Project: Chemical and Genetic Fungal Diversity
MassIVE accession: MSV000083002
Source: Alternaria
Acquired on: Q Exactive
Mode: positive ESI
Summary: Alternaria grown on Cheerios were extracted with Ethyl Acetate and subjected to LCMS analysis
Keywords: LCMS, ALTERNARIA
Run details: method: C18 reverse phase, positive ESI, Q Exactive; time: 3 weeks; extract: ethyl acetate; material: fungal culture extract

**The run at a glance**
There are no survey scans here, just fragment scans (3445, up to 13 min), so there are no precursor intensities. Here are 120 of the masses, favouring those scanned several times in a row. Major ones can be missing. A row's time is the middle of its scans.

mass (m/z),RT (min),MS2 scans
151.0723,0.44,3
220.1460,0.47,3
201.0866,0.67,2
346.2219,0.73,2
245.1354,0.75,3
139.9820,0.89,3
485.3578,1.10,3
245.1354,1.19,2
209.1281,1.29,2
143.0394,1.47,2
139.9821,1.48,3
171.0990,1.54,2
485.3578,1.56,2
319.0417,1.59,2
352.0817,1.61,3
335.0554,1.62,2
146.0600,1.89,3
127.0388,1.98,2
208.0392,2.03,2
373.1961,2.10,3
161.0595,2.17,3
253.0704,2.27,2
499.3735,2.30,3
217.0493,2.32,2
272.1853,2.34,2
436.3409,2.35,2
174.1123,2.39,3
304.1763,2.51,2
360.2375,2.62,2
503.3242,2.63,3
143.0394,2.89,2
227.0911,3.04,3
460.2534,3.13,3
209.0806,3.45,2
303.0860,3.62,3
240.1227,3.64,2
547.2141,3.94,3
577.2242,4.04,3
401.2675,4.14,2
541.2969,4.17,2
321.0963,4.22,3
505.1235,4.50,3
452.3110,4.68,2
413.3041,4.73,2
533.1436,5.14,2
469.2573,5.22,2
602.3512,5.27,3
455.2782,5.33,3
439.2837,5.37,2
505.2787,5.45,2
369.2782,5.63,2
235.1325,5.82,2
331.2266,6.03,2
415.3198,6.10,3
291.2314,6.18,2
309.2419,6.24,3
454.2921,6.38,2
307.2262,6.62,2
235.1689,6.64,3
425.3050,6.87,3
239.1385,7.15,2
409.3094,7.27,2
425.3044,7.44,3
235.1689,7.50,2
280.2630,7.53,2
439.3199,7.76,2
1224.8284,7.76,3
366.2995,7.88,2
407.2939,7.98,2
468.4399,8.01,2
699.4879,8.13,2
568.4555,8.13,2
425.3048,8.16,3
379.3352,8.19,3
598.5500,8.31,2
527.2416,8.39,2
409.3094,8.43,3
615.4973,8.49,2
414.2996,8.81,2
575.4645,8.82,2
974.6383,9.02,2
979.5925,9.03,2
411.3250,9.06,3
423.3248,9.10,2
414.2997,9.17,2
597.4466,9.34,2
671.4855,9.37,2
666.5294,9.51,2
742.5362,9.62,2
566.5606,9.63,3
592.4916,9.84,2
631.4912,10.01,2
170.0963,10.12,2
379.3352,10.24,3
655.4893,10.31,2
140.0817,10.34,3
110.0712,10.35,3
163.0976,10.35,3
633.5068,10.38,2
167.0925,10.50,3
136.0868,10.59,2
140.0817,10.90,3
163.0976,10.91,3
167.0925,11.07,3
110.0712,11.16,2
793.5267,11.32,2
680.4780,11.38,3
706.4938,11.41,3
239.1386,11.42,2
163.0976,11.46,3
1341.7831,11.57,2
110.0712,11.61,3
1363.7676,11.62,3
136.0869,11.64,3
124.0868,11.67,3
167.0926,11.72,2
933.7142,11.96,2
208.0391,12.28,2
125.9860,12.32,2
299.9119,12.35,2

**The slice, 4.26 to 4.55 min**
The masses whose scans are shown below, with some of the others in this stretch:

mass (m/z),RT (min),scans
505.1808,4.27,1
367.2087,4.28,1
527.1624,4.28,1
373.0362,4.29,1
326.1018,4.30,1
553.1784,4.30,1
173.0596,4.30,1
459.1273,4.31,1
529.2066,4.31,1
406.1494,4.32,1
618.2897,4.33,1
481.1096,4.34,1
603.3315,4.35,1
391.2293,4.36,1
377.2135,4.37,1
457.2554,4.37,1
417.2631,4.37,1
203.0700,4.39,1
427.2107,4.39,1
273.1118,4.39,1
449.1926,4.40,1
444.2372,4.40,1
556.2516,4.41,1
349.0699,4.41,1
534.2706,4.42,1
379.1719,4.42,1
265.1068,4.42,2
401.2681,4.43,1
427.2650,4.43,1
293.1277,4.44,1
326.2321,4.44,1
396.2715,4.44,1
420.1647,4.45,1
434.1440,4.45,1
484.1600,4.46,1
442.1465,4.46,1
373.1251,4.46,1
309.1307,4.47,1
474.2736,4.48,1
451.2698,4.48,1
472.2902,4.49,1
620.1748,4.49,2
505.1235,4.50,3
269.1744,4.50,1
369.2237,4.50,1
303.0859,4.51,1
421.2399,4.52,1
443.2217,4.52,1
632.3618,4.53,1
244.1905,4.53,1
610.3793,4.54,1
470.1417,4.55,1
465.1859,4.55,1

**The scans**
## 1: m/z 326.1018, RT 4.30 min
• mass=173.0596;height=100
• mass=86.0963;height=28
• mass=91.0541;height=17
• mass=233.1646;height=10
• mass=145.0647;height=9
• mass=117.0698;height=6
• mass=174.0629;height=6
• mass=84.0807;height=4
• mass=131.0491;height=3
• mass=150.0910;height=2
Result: Ion formula C18H16NO5+; adduct and structure open. Likely class: Benzene and substituted derivatives.
Annotated peaks:
- 173.0596 = C11H9O2+
- 145.0647 = C10H9O+
- 117.0698 = C9H9+
- 91.0541 = C7H7+

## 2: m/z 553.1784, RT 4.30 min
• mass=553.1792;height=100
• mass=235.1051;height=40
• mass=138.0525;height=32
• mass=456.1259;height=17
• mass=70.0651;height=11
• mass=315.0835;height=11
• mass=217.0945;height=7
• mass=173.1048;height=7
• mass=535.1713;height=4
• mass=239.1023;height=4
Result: Fragments with one fitting formula: 70.0651 C4H8N+. Commonly read as 70.0651 (proline immonium), though other structures fit. Ranked ion formulas (unconfirmed): C26H30N2NaO10+, score 0.47. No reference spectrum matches.

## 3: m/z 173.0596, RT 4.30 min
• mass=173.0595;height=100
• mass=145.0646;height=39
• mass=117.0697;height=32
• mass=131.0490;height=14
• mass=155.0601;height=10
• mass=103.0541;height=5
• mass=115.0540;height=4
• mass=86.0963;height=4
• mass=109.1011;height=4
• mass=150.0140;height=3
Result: Neutral losses: CO to 145.0646, C2H2O to 131.0490. Fragments with one fitting formula: 117.0697 C9H9+, 115.0540 C9H7+, 103.0541 C8H7+. Formula: undetermined. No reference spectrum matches.

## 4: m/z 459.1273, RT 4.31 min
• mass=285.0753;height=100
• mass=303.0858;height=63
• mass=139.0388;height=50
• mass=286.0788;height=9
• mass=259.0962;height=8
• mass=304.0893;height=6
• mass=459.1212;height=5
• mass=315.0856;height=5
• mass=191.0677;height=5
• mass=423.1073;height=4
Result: Best ion formula, uncertain: C23H23O10+.
Annotated peaks:
- 315.0856 = C17H15O6+
- 303.0858 = C16H15O6+
- 285.0753 = C16H13O5+
- 259.0962 = C15H15O4+
- 139.0388 = C7H7O3+

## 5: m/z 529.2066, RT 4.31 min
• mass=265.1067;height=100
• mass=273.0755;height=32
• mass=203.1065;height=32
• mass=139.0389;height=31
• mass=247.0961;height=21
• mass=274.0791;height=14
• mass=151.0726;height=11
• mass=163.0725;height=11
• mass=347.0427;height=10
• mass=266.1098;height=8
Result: C28H33O10+; most likely C14H16O5 as [2M+H]+. No structure assigned. This ion alone may not settle the call.
Annotated peaks:
- 273.0755 = C15H13O5+
- 265.1067 = C14H17O5+
- 247.0961 = C14H15O4+
- 203.1065 = C13H15O2+
- 139.0389 = C7H7O3+

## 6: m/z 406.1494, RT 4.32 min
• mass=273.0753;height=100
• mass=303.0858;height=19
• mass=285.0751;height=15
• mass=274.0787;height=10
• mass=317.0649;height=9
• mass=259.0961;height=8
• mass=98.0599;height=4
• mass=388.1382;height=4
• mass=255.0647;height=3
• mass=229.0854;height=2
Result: Ion formula C20H24NO8+; adduct and structure open. Likely class: Benzene and substituted derivatives.
Annotated peaks:
- 317.0649 = C16H13O7+
- 303.0858 = C16H15O6+
- 285.0751 = C16H13O5+
- 273.0753 = C15H13O5+
- 259.0961 = C15H15O4+
- 98.0599 = C5H8NO+

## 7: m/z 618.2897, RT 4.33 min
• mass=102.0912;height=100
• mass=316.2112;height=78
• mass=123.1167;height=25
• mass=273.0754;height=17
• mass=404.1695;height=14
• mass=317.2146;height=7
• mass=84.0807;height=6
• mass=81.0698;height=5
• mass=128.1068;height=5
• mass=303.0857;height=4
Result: Ranked ion formulas (unconfirmed): C32H44NO11+, score 0.71. Assuming C32H44NO11+: assigned ions: 404.1695 C21H26NO7+, 316.2112 C16H30NO5+, 303.0857 C16H15O6+, 273.0754 C15H13O5+, 123.1167 C9H15+, 81.0698 C6H9+. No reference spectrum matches.

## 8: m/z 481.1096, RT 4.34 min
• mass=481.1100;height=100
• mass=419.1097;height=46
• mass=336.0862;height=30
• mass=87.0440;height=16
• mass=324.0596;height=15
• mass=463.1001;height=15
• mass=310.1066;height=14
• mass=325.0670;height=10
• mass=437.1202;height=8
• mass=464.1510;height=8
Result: C23H22NaO10+; most likely C23H22O10 as [M+Na]+. No structure assigned.
Annotated peaks:
- 481.1100 = C23H22NaO10+ (precursor)
- 463.1001 = C23H20NaO9+
- 437.1202 = C22H22NaO8+
- 419.1097 = C22H20NaO7+
- 325.0670 = C16H14NaO6+
- 324.0596 = C16H13NaO6+•
- 87.0440 = C4H7O2+

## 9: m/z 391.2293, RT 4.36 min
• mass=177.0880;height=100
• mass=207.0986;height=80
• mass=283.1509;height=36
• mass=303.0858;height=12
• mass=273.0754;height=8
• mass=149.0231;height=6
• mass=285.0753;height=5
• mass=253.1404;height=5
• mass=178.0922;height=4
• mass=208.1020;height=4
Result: Level 2: Hexa(methoxymethyl)melamine | C15H30N6O6 | [M+H]+ | COCN(COC)c1nc(N(COC)COC)nc(N(COC)COC)n1.
Annotated peaks:
- 207.0986 = C8H11N6O+
- 177.0880 = C7H9N6+

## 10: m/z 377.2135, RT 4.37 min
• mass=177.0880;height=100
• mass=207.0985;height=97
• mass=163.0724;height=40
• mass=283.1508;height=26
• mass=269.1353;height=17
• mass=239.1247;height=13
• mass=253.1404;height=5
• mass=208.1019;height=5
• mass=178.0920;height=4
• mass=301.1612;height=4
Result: C14H28N6O6, [M+H]+, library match (level 2). SMILES COCN(CO)c1nc(N(COC)COC)nc(N(COC)COC)n1.
Annotated peaks:
- 301.1612 = C11H21N6O4+
- 283.1508 = C11H19N6O3+
- 207.0985 = C8H11N6O+
- 177.0880 = C7H9N6+
- 163.0724 = C6H7N6+

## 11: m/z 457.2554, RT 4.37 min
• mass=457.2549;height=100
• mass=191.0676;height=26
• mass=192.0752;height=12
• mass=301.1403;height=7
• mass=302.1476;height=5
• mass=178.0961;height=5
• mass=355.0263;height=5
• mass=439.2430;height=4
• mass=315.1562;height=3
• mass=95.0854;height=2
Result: C25H38NaO6+; most likely C25H38O6 as [M+Na]+. No structure assigned.
Annotated peaks:
- 457.2549 = C25H38NaO6+ (precursor)
- 315.1562 = C17H24NaO4+
- 302.1476 = C16H23NaO4+•
- 301.1403 = C16H22NaO4+
- 191.0676 = C9H12NaO3+
- 95.0854 = C7H11+

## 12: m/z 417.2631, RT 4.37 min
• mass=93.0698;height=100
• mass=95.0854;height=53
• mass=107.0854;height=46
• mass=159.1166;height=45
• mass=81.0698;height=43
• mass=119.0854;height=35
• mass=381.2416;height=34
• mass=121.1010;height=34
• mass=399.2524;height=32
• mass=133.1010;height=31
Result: C25H37O5+; most likely C25H36O5 as [M+H]+. No structure assigned.
Annotated peaks:
- 399.2524 = C25H35O4+
- 381.2416 = C25H33O3+
- 159.1166 = C12H15+
- 133.1010 = C10H13+
- 119.0854 = C9H11+
- 107.0854 = C8H11+
- 95.0854 = C7H11+
- 93.0698 = C7H9+
- 81.0698 = C6H9+

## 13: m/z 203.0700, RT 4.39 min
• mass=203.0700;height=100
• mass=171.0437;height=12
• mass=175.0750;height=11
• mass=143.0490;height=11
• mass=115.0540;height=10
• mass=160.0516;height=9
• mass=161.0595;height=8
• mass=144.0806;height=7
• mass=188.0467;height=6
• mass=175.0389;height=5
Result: Ion formula C12H11O3+; adduct and structure open.
Annotated peaks:
- 203.0700 = C12H11O3+ (precursor)
- 188.0467 = C11H8O3+•
- 175.0750 = C11H11O2+
- 175.0389 = C10H7O3+
- 171.0437 = C11H7O2+
- 161.0595 = C10H9O2+
- 160.0516 = C10H8O2+•
- 143.0490 = C10H7O+
- 115.0540 = C9H7+
Chance of each structure for C12H12O4 [M+H-H2O]+:
- 0.09 Feruperic acid, COc1cc(C=CC=CC(=O)O)ccc1O
- 0.05 Niveoglaucin A, COc1c(O)cccc1C=CC=CC(=O)O
- 0.86 other

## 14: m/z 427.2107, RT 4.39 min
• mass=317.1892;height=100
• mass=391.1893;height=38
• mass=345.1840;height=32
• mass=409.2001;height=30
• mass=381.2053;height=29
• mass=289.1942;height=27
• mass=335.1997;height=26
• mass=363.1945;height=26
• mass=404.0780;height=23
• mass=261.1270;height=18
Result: Best ion formula, uncertain: C25H31O6+.
Annotated peaks:
- 409.2001 = C25H29O5+
- 391.1893 = C25H27O4+
- 381.2053 = C24H29O4+
- 363.1945 = C24H27O3+
- 345.1840 = C24H25O2+
- 335.1997 = C23H27O2+
- 317.1892 = C23H25O+
- 289.1942 = C22H25+
- 261.1270 = C19H17O+

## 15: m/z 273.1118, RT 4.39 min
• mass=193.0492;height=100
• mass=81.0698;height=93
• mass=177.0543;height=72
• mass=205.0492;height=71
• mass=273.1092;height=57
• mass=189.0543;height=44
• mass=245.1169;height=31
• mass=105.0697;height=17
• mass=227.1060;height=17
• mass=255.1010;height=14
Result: Ion formula C16H17O4+; adduct and structure open.
Annotated peaks:
- 273.1092 = C16H17O4+ (precursor)
- 255.1010 = C16H15O3+
- 245.1169 = C15H17O3+
- 227.1060 = C15H15O2+
- 205.0492 = C11H9O4+
- 193.0492 = C10H9O4+
- 189.0543 = C11H9O3+
- 177.0543 = C10H9O3+
- 105.0697 = C8H9+
- 81.0698 = C6H9+

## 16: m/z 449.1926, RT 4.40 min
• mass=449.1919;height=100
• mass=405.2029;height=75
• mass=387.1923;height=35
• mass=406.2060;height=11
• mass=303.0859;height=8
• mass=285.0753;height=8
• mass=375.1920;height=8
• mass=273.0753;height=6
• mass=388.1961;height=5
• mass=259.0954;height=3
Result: C25H30NaO6+; most likely C25H30O6 as [M+Na]+. No structure assigned. This ion alone may not settle the call.
Annotated peaks:
- 449.1919 = C25H30NaO6+ (precursor)
- 405.2029 = C24H30NaO4+
- 387.1923 = C24H28NaO3+
- 375.1920 = C23H28NaO3+
- 303.0859 = C16H15O6+
- 285.0753 = C16H13O5+
- 273.0753 = C15H13O5+
- 259.0954 = C15H15O4+

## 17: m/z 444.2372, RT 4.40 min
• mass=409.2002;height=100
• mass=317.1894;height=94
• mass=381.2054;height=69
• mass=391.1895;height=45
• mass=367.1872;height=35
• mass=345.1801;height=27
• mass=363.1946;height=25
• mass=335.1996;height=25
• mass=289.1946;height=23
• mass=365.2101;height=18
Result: Elutes with scan 16, and together they fit one molecule, C25H30O6, as [M+Na]+ there and [M+NH4]+ here. That would make the ion C25H34NO6+.
Annotated peaks:
- 409.2002 = C25H29O5+
- 391.1895 = C25H27O4+
- 381.2054 = C24H29O4+
- 365.2101 = C24H29O3+
- 363.1946 = C24H27O3+
- 335.1996 = C23H27O2+
- 317.1894 = C23H25O+
- 289.1946 = C22H25+
Chance of each structure for C25H30O6 [M+NH4]+:
- 0.09 andilesin D, CC12CC34CCC5C(C)(C)OC(=O)C=CC5(C)C3CC(C)(C1=O)C41COC(=O)C1C2=O
- 0.07 Brasilianoid L, C=C1C2CC3(C)C(=C)C4(C(=O)OC(C)C4(O)C3=O)C2(C)CCC12C=CC(=O)OC2(C)C
- 0.04 Insuetolide c, CC12C=C3C(=O)OCC34OC3(CCC5C(C)(C)OC(=O)C=CC5(C)C3CC4(C)C1=O)C2
- 0.03 CC12C=C3C(=O)OCC34C(C)(CC3C(C)(O)C5(C=CC(=O)OC5(C)C)CCC34C1)C2=O
- 0.77 other

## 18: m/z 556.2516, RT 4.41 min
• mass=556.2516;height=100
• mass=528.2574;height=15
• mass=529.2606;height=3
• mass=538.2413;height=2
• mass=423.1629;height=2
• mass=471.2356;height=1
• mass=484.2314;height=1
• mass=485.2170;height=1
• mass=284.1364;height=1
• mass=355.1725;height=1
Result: C29H35N5NaO5+; most likely C29H35N5O5 as [M+Na]+. No structure assigned.
Annotated peaks:
- 556.2516 = C29H35N5NaO5+ (precursor)
- 538.2413 = C29H33N5NaO4+
- 528.2574 = C28H35N5NaO4+
- 484.2314 = C26H31N5NaO3+
- 471.2356 = C26H32N4NaO3+
- 423.1629 = C20H24N4NaO5+
- 355.1725 = C17H24N4NaO3+
- 284.1364 = C14H19N3NaO2+

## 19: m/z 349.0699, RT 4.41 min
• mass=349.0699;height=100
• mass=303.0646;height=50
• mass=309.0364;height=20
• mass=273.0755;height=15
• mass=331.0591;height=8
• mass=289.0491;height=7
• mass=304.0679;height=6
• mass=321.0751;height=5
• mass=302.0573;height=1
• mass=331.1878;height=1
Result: C20H13O6+; most likely C20H12O6 as [M+H]+. No structure assigned.
Annotated peaks:
- 349.0699 = C20H13O6+ (precursor)
- 331.0591 = C20H11O5+
- 321.0751 = C19H13O5+
- 303.0646 = C19H11O4+
Chance of each structure for C20H12O6 [M+H]+:
- 0.07 O=c1ccc2c3c4c(c(O)cc3c3ccc(O)c1c3-2)C(O)C1OC1C=4O
- 0.03 Daldinone B, O=C1C(O)c2c(O)cc3c(c2C2OC12)-c1ccc(O)c2c(O)ccc-3c12
- 0.90 other

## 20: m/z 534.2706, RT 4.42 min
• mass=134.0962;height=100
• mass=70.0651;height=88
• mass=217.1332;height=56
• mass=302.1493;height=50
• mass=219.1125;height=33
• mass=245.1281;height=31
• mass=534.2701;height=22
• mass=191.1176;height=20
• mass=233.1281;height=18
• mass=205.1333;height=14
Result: Appears at about the same time as scan 18, and the two masses fit one molecule, C29H35N5O5, as [M+Na]+ there and [M+H]+ here. That would make the ion C29H36N5O5+.
Annotated peaks:
- 534.2701 = C29H36N5O5+ (precursor)
- 302.1493 = C16H20N3O3+
- 245.1281 = C14H17N2O2+
- 233.1281 = C13H17N2O2+
- 219.1125 = C12H15N2O2+
- 217.1332 = C13H17N2O+
- 205.1333 = C12H17N2O+
- 191.1176 = C11H15N2O+
- 134.0962 = C9H12N+
- 70.0651 = C4H8N+
Chance of each structure for C29H35N5O5 [M+H]+:
- 0.20 CC1NC(=O)C(Cc2ccccc2)N(C)C(=O)CNC(=O)C(Cc2ccccc2)NC(=O)C2CCCN2C1=O (in silico)
- 0.80 other

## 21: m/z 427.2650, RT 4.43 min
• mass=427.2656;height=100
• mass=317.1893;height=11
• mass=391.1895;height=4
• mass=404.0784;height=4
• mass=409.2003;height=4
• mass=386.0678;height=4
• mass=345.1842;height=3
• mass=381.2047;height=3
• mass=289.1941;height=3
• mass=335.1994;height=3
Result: Formula: undetermined. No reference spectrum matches.

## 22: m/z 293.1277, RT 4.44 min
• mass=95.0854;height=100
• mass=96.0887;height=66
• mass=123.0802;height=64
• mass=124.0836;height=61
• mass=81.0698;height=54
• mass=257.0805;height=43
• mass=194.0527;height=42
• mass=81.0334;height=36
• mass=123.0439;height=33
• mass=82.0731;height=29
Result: Fragments with one fitting formula: 123.0802 C8H11O+, 123.0439 C7H7O2+, 95.0854 C7H11+, 81.0698 C6H9+, 81.0334 C5H5O+. Formula: undetermined. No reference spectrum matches.

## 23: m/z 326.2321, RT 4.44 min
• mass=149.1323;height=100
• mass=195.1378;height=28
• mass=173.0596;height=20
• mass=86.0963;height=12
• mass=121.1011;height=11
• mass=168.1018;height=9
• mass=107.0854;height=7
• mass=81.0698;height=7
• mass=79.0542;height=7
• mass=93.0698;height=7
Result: C18H32NO4+; most likely C18H31NO4 as [M+H]+. No structure assigned.
Annotated peaks:
- 195.1378 = C12H19O2+
- 173.0596 = C11H9O2+
- 168.1018 = C9H14NO2+
- 149.1323 = C11H17+
- 107.0854 = C8H11+
- 93.0698 = C7H9+
- 86.0963 = C5H12N+
- 81.0698 = C6H9+
- 79.0542 = C6H7+
Chance of each structure for C18H31NO4 [M+H]+:
- 0.19 N-<9,10-dihydrojasmonoyl>-(S)-isoleucine, CCCCCC1C(=O)CCC1CC(=O)NC(C(=O)O)C(C)CC
- 0.81 other

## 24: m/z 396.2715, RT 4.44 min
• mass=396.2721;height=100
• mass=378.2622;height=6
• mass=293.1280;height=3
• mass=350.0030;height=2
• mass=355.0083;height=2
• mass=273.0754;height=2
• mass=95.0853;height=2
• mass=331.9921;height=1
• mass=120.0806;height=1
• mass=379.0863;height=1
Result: Best ion formula, uncertain: C20H39NNaO5+.
Annotated peaks:
- 396.2721 = C20H39NNaO5+ (precursor)
- 378.2622 = C20H37NNaO4+
- 120.0806 = C8H10N+
- 95.0853 = C7H11+

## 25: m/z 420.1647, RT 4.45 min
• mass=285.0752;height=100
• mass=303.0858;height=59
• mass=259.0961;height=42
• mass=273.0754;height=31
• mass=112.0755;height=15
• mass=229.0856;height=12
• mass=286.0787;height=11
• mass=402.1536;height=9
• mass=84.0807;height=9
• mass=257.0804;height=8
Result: C21H26NO8+; most likely C21H25NO8 as [M+H]+. No structure assigned.
Annotated peaks:
- 402.1536 = C21H24NO7+
- 303.0858 = C16H15O6+
- 285.0752 = C16H13O5+
- 273.0754 = C15H13O5+
- 259.0961 = C15H15O4+
- 257.0804 = C15H13O4+
- 229.0856 = C14H13O3+
- 112.0755 = C6H10NO+
- 84.0807 = C5H10N+
Chance of each structure for C21H25NO8 [M+H]+:
- 0.16 COc1cc(O)c(Oc2cc(C)cc(O)c2C(=O)NC(C(=O)O)C(C)C)c(CO)c1 (in silico)
- 0.84 other

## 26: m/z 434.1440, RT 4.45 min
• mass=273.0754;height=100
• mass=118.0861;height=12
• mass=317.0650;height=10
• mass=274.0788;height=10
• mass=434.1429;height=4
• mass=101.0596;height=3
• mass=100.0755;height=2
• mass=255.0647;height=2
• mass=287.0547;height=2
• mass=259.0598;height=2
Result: Best ion formula, uncertain: C21H24NO9+.
Annotated peaks:
- 434.1429 = C21H24NO9+ (precursor)
- 317.0650 = C16H13O7+
- 273.0754 = C15H13O5+
- 118.0861 = C5H12NO2+

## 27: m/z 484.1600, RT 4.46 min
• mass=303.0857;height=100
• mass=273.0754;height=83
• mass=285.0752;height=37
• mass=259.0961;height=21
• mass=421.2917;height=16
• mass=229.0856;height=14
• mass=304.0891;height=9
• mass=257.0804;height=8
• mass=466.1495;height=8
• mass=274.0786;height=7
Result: Ion formula C25H26NO9+; adduct and structure open.
Annotated peaks:
- 466.1495 = C25H24NO8+
- 303.0857 = C16H15O6+
- 285.0752 = C16H13O5+
- 273.0754 = C15H13O5+
- 259.0961 = C15H15O4+
- 257.0804 = C15H13O4+
- 229.0856 = C14H13O3+

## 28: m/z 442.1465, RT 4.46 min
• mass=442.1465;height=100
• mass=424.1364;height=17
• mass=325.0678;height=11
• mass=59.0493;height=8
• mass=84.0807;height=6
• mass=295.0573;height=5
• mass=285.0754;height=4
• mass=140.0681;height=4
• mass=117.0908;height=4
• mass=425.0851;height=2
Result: Comes out with scan 25, and together they fit one molecule, C21H25NO8, as [M+H]+ there and [M+Na]+ here. That would make the ion C21H25NNaO8+.
Annotated peaks:
- 442.1465 = C21H25NNaO8+ (precursor)
- 424.1364 = C21H23NNaO7+
- 325.0678 = C16H14NaO6+
- 295.0573 = C15H12NaO5+
- 285.0754 = C16H13O5+
- 140.0681 = C5H11NNaO2+
- 117.0908 = C6H13O2+
- 84.0807 = C5H10N+
- 59.0493 = C3H7O+

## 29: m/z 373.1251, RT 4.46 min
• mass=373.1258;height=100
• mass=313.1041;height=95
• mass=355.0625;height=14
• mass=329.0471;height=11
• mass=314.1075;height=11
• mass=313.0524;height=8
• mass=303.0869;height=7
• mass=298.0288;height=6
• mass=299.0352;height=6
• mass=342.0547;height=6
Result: C18H22NaO7+; most likely C18H22O7 as [M+Na]+. No structure assigned.
Annotated peaks:
- 373.1258 = C18H22NaO7+ (precursor)
- 313.1041 = C16H18NaO5+
- 303.0869 = C16H15O6+

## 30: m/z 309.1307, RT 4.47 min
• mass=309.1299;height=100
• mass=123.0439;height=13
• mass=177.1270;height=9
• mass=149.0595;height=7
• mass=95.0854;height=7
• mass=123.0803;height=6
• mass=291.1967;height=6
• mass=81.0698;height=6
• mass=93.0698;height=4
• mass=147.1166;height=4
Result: Best ion formula, uncertain: C14H22NaO6+. A better scan would help confirm this.
Annotated peaks:
- 309.1299 = C14H22NaO6+ (precursor)
- 177.1270 = C12H17O+
- 149.0595 = C9H9O2+
- 147.1166 = C11H15+
- 123.0803 = C8H11O+
- 123.0439 = C7H7O2+
- 95.0854 = C7H11+
- 93.0698 = C7H9+
- 81.0698 = C6H9+

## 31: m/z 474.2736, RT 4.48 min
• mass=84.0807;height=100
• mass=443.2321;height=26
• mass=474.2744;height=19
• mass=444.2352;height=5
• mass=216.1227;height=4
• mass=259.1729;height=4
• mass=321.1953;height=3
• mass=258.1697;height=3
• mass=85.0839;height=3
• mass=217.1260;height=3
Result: Best ion formula, uncertain: C29H36N3O3+.
Annotated peaks:
- 474.2744 = C29H36N3O3+ (precursor)
- 443.2321 = C28H31N2O3+
- 84.0807 = C5H10N+

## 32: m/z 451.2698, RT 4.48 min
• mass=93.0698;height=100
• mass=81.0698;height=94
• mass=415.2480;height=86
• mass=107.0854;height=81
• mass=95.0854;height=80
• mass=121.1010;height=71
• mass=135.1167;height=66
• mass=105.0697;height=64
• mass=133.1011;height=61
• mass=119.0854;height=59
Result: C25H39O7+; most likely C25H38O7 as [M+H]+. No structure assigned.
Annotated peaks:
- 415.2480 = C25H35O5+
- 135.1167 = C10H15+
- 133.1011 = C10H13+
- 119.0854 = C9H11+
- 107.0854 = C8H11+
- 105.0697 = C8H9+
- 95.0854 = C7H11+
- 93.0698 = C7H9+
- 81.0698 = C6H9+

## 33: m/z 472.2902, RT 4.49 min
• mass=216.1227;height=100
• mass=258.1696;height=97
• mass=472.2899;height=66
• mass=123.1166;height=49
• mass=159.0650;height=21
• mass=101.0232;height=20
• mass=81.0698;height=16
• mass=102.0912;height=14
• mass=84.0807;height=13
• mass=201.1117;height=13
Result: Best ion formula, uncertain: C24H42NO8+. A better scan would help confirm this.
Annotated peaks:
- 472.2899 = C24H42NO8+ (precursor)
- 258.1696 = C13H24NO4+
- 216.1227 = C10H18NO4+
- 201.1117 = C10H17O4+
- 159.0650 = C7H11O4+
- 123.1166 = C9H15+
- 102.0912 = C5H12NO+
- 101.0232 = C4H5O3+
- 84.0807 = C5H10N+
- 81.0698 = C6H9+

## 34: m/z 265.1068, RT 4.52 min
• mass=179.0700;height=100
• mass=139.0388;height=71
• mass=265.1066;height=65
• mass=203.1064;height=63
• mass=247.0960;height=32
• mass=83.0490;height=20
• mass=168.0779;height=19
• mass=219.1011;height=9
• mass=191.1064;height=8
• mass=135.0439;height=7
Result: Ion formula C14H17O5+; adduct and structure open.
Annotated peaks:
- 265.1066 = C14H17O5+ (precursor)
- 247.0960 = C14H15O4+
- 219.1011 = C13H15O3+
- 203.1064 = C13H15O2+
- 191.1064 = C12H15O2+
- 179.0700 = C10H11O3+
- 168.0779 = C9H12O3+•
- 139.0388 = C7H7O3+
- 135.0439 = C8H7O2+
- 83.0490 = C5H7O+

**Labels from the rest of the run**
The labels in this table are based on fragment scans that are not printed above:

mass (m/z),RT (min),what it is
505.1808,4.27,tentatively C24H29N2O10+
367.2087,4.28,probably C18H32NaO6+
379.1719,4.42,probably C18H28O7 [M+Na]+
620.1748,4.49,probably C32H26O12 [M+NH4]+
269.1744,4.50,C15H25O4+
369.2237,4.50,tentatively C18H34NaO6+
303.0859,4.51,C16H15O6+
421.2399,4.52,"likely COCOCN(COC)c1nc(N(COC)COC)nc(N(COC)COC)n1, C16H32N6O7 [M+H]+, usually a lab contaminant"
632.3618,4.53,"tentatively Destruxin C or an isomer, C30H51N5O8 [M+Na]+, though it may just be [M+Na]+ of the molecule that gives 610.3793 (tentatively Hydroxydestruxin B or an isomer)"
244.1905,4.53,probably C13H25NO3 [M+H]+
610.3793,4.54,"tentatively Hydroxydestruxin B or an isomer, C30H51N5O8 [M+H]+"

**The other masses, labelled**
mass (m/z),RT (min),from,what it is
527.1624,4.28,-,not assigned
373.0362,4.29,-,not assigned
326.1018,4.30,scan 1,C18H16NO5+
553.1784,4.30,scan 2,not assigned
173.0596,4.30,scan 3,not assigned
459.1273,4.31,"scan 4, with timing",probably [M+H]+ of the molecule that gives 481.1096 (C23H22O10)
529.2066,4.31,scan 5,probably C14H16O5 [2M+H]+
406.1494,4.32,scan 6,C20H24NO8+
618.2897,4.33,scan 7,not assigned
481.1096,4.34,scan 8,probably C23H22O10 [M+Na]+
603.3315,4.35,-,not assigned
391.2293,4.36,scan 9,"putatively Hexa(methoxymethyl)melamine, C15H30N6O6 [M+H]+, usually a lab contaminant"
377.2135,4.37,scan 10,"putatively COCN(CO)c1nc(N(COC)COC)nc(N(COC)COC)n1, C14H28N6O6 [M+H]+, usually a lab contaminant"
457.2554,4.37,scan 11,probably C25H38O6 [M+Na]+
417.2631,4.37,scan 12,probably C25H36O5 [M+H]+
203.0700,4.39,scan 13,C12H11O3+
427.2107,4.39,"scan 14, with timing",probably [M+H]+ of the molecule that gives 444.2372 (C25H30O6)
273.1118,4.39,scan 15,C16H17O4+
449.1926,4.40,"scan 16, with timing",probably [M+Na]+ of the molecule that gives 444.2372 (C25H30O6)
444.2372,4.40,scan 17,probably C25H30O6 [M+NH4]+
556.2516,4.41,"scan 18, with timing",probably [M+Na]+ of the molecule that gives 534.2706 (C29H35N5O5)
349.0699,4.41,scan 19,probably C20H12O6 [M+H]+
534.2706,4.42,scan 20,probably C29H35N5O5 [M+H]+
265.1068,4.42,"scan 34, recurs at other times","C14H17O5+ (perhaps background, or a peak's tail)"
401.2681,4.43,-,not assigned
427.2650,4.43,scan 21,not assigned
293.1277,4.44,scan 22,not assigned
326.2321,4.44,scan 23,probably C18H31NO4 [M+H]+
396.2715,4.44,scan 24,tentatively C20H39NNaO5+
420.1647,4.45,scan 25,probably C21H25NO8 [M+H]+
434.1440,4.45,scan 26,tentatively C21H24NO9+
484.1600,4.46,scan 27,C25H26NO9+
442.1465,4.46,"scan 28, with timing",probably [M+Na]+ of the molecule that gives 420.1647 (C21H25NO8)
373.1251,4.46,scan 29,probably C18H22O7 [M+Na]+
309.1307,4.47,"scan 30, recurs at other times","tentatively C14H22NaO6+ (perhaps background, or a peak's tail)"
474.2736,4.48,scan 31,tentatively C29H36N3O3+
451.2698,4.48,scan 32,probably C25H38O7 [M+H]+
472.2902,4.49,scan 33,tentatively C24H42NO8+
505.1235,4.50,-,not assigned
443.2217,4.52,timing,"probably [M+Na]+ of the molecule that gives 421.2399 (likely COCOCN(COC)c1nc(N(COC)COC)nc(N(COC)COC)n1), usually a lab contaminant"
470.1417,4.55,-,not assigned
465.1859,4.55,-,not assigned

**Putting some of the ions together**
- At 4.34 min, 2 masses probably come from one molecule, C23H22O10: 481.1096 [M+Na]+ and 459.1273 [M+H]+.
- At 4.40 min, 3 masses probably come from one molecule, C25H30O6: 444.2372 [M+NH4]+, 427.2107 [M+H]+ and 449.1926 [M+Na]+.
- At 4.42 min, 2 masses probably come from one molecule, C29H35N5O5: 534.2706 [M+H]+ and 556.2516 [M+Na]+.
- At 4.45 min, 2 masses probably come from one molecule, C21H25NO8: 420.1647 [M+H]+ and 442.1465 [M+Na]+.
- At 4.52 min, 2 masses probably come from one molecule, likely COCOCN(COC)c1nc(N(COC)COC)nc(N(COC)COC)n1 (C16H32N6O7), usually a lab contaminant: 421.2399 [M+H]+ and 443.2217 [M+Na]+.